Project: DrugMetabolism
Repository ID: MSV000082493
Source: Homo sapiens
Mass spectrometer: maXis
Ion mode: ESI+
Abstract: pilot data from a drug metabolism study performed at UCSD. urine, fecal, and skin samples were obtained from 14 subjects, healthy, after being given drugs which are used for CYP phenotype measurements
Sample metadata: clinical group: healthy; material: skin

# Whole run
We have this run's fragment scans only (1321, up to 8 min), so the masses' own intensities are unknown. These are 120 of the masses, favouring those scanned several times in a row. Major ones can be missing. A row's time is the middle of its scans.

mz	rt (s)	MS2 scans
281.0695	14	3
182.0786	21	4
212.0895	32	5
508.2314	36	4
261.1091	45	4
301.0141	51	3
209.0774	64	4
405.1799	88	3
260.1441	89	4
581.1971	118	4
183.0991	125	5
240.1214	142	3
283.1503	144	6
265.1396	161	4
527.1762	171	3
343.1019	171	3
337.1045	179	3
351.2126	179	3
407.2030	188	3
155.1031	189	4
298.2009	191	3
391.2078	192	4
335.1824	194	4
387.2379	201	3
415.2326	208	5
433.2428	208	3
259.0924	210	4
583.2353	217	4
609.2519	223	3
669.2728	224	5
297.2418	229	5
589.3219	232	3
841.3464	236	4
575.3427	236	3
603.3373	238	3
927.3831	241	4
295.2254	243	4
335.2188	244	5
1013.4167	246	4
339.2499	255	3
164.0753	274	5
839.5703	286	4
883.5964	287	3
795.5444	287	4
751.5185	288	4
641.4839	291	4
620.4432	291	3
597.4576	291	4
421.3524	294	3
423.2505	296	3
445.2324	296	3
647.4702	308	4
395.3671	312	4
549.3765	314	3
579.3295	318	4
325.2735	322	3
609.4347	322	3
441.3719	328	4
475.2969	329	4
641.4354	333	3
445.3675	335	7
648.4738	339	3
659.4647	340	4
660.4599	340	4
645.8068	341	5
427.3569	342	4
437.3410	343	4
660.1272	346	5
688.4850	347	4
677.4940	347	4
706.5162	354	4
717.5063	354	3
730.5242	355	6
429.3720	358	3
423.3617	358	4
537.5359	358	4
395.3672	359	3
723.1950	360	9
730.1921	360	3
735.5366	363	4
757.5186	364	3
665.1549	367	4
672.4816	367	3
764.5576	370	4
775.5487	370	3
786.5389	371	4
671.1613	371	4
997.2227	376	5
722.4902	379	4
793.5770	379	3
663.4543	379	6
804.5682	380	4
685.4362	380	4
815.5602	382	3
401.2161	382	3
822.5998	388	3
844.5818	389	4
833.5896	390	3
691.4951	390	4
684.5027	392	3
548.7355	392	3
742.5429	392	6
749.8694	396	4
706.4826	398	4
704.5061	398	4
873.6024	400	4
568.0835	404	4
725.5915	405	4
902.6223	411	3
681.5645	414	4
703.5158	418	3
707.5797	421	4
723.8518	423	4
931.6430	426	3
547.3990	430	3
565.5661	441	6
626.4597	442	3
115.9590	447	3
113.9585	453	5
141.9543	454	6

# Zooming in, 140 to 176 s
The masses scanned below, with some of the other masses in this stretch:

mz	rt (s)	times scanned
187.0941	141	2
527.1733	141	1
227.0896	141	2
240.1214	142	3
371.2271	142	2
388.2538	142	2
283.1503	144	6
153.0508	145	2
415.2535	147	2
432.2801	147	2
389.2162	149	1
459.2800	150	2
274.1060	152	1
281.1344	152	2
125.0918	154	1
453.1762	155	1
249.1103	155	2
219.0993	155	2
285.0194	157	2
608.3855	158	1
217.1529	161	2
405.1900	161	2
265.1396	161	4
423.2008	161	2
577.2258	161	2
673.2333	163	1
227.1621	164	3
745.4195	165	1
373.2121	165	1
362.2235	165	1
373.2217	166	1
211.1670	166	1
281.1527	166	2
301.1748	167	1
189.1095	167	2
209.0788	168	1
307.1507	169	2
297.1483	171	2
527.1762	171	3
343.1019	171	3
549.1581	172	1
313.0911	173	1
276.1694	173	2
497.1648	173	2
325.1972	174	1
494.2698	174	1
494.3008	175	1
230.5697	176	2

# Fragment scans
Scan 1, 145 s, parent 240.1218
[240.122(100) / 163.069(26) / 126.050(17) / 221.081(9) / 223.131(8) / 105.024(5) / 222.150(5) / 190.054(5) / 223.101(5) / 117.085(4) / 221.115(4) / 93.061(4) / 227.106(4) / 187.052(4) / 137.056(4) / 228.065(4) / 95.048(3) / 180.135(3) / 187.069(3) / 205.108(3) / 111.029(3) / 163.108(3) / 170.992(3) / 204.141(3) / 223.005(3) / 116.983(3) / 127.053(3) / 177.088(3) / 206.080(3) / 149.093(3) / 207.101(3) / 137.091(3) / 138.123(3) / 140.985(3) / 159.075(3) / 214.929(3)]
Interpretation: Ion formula probably C12H18NO4+. The call may need more than this one scan.

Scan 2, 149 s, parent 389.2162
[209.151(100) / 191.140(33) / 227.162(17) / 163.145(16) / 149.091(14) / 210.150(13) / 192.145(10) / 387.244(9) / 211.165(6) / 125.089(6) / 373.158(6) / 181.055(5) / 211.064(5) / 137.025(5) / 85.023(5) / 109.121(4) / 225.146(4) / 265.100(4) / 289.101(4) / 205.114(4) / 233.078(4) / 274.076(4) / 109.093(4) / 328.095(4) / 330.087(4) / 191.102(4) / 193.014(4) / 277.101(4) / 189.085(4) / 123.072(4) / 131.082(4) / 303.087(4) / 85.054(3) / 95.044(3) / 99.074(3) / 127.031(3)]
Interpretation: C19H33O8+; most likely C19H32O8 as [M+H]+. No structure assigned.
Annotated peaks: 227.162: C13H23O3+; 225.146: C13H21O3+; 209.151: C13H21O2+; 191.140: C13H19O+
Structure candidates for C19H32O8 [M+H]+, most likely first: icariside B5, CC1=CC(=O)CC(C)(C)C1(O)CCC(C)OC1OC(CO)C(O)C(O)C1O, p=0.21; Ascleposide E, CC(=O)CCC1C2(C)COC1(C)CC(OC1OC(CO)C(O)C(O)C1O)C2, p=0.11; 5a,6a-Epoxy-7E-megastigmene-3a,9e-diol 3-glucoside, CC(O)C=CC12OC1(C)CC(OC1OC(CO)C(O)C(O)C1O)CC2(C)C, p=0.06; something else, p=0.62

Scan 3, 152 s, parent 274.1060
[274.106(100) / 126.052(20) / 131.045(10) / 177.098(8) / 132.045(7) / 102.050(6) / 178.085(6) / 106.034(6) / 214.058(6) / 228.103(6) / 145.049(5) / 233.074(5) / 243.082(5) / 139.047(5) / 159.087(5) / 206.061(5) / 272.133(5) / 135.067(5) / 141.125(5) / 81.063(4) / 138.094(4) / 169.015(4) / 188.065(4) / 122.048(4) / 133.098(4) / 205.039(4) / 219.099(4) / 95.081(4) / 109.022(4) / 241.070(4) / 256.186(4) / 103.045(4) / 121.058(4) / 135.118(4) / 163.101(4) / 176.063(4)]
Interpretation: Ion formula probably C13H17NNaO4+. Another ion of the same compound would help confirm this.

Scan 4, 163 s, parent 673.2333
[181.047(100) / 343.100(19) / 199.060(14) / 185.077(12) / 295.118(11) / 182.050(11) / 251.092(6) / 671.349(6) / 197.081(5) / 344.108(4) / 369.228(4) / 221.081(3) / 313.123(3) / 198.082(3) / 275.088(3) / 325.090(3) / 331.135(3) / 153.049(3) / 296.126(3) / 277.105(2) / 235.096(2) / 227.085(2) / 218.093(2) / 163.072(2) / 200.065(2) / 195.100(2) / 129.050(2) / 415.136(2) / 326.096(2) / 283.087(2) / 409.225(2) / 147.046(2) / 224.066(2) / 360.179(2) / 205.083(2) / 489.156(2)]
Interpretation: C30H41O17+; most likely C30H40O17 as [M+H]+. No structure assigned. Class: Tannins.
Annotated peaks: 343.100: C15H19O9+; 295.118: C15H19O6+; 251.092: C13H15O5+; 199.060: C9H11O5+; 197.081: C10H13O4+; 181.047: C9H9O4+

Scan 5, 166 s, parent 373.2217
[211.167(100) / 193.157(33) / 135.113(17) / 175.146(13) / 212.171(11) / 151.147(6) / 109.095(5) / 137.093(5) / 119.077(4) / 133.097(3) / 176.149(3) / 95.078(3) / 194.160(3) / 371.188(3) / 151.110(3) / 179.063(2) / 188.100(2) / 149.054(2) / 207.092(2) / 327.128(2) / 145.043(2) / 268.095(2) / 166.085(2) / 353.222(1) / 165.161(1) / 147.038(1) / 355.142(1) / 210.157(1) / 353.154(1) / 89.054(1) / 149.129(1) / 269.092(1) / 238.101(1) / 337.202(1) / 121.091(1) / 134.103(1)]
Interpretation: C19H33O7+; most likely C19H32O7 as [M+H]+. No structure assigned. This scan alone may not settle the call.
Annotated peaks: 211.167: C13H23O2+; 193.157: C13H21O+; 175.146: C13H19+; 151.147: C11H19+

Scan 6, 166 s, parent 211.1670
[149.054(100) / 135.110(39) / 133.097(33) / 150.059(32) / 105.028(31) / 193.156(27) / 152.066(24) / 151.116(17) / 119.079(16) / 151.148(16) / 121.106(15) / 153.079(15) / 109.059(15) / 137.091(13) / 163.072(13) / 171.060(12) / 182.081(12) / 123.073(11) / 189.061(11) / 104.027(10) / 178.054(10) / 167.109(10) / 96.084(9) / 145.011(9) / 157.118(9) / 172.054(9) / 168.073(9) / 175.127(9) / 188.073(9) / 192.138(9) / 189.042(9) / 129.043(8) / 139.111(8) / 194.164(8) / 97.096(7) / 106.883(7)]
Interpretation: The ion is C13H23O2+. This scan alone may not settle the call. Much of the strong signal is not assigned to this ion.

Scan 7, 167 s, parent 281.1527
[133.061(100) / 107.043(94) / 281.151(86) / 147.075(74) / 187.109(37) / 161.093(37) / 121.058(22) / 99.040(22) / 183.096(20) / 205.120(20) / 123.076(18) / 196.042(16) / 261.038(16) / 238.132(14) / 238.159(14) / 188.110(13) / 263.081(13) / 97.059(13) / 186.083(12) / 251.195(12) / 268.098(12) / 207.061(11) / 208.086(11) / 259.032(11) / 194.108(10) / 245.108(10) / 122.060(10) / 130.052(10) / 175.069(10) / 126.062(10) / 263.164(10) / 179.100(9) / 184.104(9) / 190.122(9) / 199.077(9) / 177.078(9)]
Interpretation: Ion formula probably C19H21O2+. This scan alone may not settle the call. Much of the strong signal is not assigned to this ion.

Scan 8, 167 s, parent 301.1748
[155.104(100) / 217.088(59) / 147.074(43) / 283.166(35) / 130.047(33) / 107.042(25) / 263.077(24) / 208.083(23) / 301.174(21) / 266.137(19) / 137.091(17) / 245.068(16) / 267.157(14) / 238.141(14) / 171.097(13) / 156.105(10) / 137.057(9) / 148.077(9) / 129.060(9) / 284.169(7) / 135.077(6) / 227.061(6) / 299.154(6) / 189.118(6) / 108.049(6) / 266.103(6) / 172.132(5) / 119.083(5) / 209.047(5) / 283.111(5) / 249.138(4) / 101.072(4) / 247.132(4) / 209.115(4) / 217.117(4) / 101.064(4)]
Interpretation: Ion formula probably C14H25N2O5+. Much of the strong signal is not assigned to this ion.

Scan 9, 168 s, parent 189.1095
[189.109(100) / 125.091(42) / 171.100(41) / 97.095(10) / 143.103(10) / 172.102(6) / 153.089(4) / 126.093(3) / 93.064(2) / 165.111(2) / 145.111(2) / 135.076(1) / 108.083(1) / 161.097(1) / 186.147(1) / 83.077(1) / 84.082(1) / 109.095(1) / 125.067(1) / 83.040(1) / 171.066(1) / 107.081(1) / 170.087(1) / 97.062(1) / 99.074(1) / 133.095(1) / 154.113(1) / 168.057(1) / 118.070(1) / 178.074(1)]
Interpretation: Tentatively Azelaic acid, O=C(O)CCCCCCCC(=O)O (C9H16O4, [M+H]+).

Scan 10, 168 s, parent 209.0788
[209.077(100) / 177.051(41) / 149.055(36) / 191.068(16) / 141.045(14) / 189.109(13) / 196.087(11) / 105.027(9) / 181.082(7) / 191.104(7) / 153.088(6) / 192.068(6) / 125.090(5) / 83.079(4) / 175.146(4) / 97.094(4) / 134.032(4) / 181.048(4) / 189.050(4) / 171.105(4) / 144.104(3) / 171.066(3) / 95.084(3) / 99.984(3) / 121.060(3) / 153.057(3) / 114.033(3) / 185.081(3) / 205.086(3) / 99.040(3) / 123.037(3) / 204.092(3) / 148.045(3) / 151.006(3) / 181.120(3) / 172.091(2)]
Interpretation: Precursor loses H2O to 191.068, CO to 181.082, CH4O to 177.051.

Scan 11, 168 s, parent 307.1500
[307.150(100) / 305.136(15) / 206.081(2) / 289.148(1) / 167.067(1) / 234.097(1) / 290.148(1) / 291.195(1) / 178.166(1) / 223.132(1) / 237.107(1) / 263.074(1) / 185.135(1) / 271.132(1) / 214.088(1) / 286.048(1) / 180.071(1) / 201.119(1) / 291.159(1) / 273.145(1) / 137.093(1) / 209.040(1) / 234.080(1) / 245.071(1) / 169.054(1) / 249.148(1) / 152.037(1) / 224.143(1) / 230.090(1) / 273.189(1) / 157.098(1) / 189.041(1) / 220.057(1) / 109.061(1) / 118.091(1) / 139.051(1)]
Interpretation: Ion formula probably C15H24NaO5+. This scan alone may not settle the call.

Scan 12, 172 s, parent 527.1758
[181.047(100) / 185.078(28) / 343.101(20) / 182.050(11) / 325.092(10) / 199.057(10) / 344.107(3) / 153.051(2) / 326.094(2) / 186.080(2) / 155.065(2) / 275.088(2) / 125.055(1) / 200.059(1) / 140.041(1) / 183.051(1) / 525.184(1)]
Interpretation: The ion is C24H31O13+. This scan alone may not settle the call. Much of the strong signal is not assigned to this ion.

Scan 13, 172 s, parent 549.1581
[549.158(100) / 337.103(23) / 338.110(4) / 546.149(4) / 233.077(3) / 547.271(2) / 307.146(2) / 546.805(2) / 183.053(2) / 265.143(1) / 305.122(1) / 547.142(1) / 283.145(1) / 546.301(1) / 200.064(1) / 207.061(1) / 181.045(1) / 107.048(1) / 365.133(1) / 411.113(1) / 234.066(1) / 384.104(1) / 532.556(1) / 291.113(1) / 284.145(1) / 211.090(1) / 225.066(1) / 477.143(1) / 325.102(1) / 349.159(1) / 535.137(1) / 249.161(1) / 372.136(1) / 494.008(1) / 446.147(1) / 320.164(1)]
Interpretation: C24H30NaO13+; most likely C24H30O13 as [M+Na]+. No structure assigned. Another ion of the same compound would help confirm this.
Annotated peaks: 549.158: C24H30NaO13+ precursor; 337.103: C18H18NaO5+; 265.143: C15H21O4+; 233.077: C11H14NaO4+; 207.061: C9H12NaO4+; 181.045: C7H10NaO4+; 107.048: C7H7O+

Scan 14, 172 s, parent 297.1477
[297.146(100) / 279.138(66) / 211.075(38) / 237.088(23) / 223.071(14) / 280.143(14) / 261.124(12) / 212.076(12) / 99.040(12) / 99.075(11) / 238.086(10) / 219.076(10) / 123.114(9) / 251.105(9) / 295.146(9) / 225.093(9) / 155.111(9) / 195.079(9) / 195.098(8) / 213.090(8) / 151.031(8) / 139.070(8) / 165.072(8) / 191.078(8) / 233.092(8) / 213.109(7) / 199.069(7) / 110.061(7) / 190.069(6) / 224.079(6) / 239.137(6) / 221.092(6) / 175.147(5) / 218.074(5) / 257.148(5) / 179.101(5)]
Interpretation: The ion is C19H21O3+.

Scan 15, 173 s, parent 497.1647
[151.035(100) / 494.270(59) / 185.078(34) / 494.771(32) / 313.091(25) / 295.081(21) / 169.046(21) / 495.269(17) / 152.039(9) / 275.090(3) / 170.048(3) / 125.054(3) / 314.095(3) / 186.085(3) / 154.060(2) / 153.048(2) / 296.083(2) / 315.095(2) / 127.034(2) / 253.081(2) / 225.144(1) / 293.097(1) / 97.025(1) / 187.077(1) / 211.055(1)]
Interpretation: Ion formula probably C23H29O12+. Much of the strong signal is not assigned to this ion.

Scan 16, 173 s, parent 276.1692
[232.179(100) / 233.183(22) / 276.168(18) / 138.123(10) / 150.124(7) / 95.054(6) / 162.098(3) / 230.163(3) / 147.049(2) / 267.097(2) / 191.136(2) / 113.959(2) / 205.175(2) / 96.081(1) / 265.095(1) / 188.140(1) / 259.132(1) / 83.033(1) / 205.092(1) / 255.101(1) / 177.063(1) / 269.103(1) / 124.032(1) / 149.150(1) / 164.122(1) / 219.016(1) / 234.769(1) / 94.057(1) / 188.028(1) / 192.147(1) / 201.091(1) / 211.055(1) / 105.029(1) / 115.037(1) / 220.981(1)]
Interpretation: The ion is C15H22N3O2+. This scan alone may not settle the call.
Annotated peaks: 276.168: C15H22N3O2+ precursor; 232.179: C14H22N3+ (loss of CO2); 150.124: C5H16N3O2+
Structure candidates for C15H21N3O2 [M+H]+, most likely first: CCCCCc1cccn1C(Cc1cnc[nH]1)C(=O)O (in silico), p=0.10; something else, p=0.90

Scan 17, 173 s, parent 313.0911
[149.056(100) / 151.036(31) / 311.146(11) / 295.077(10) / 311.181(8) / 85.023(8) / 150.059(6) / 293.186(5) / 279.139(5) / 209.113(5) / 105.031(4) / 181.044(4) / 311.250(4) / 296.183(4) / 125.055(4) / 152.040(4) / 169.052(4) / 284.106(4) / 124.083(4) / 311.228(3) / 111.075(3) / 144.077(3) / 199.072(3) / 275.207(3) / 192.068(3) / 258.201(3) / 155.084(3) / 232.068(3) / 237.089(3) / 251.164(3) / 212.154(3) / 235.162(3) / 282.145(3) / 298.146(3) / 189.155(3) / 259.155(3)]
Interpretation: Ion formula probably C14H17O8+. The call may need more than this one scan. Much of the strong signal is not assigned to this ion.

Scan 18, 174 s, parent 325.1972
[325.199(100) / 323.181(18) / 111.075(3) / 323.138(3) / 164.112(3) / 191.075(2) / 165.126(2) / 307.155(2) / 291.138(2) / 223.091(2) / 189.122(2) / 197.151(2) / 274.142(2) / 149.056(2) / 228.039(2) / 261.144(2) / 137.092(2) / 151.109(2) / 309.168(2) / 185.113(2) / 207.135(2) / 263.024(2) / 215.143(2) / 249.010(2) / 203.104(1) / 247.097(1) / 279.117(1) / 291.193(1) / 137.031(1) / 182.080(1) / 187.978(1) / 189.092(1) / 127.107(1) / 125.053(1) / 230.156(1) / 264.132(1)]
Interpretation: Ion formula probably C16H30NaO5+. This scan alone may not settle the call.

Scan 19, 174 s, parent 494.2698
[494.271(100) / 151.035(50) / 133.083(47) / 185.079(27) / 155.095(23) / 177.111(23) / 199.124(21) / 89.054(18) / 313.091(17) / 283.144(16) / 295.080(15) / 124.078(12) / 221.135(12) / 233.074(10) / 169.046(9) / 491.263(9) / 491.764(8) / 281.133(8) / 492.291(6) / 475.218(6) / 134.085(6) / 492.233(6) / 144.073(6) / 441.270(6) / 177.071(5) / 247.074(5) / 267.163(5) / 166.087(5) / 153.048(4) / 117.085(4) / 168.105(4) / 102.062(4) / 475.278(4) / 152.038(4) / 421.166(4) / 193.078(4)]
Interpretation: Ion formula probably C26H40NO8+. Another ion of the same compound would help confirm this.

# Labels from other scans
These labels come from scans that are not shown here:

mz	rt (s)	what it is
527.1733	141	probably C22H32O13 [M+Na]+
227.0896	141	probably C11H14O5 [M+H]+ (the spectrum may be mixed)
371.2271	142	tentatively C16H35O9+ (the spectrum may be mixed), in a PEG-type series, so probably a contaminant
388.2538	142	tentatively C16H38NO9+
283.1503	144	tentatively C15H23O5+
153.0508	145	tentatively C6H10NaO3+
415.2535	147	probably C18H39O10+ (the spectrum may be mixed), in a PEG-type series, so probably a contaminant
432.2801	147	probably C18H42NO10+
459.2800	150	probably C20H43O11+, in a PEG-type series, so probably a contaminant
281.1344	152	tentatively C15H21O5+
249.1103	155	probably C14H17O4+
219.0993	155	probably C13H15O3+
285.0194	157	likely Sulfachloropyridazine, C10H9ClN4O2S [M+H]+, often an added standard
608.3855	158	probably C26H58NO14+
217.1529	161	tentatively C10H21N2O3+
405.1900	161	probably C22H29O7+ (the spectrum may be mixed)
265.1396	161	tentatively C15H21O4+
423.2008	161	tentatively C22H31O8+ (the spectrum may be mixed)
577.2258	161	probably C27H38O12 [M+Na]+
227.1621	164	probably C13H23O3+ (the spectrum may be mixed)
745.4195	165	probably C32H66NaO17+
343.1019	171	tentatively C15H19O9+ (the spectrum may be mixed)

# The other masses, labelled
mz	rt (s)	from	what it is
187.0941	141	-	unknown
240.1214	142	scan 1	tentatively C12H18NO4+
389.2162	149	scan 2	probably C19H32O8 [M+H]+
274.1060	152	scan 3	tentatively C13H17NNaO4+
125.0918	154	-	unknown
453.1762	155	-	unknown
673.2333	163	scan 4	probably C30H40O17 [M+H]+
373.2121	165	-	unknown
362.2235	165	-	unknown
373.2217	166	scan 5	probably C19H32O7 [M+H]+
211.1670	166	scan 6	probably C13H23O2+ (the spectrum may be mixed)
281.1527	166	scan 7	tentatively C19H21O2+ (the spectrum may be mixed)
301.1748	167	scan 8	tentatively C14H25N2O5+ (the spectrum may be mixed)
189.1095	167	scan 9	tentatively Azelaic acid, C9H16O4 [M+H]+
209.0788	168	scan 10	unknown
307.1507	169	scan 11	tentatively C15H24NaO5+
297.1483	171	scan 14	probably C19H21O3+
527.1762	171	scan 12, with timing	probably [M+H]+ of the molecule that gives 549.1581 (C24H30O13)
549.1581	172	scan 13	probably C24H30O13 [M+Na]+
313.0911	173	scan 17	tentatively C14H17O8+ (the spectrum may be mixed)
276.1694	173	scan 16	probably C15H22N3O2+
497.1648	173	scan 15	tentatively C23H29O12+ (the spectrum may be mixed)
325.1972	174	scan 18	tentatively C16H30NaO5+
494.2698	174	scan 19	tentatively C26H40NO8+
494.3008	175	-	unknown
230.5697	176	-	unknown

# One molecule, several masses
- At 172 s, 2 masses probably come from one molecule, C24H30O13: 549.1581 [M+Na]+ and 527.1762 [M+H]+.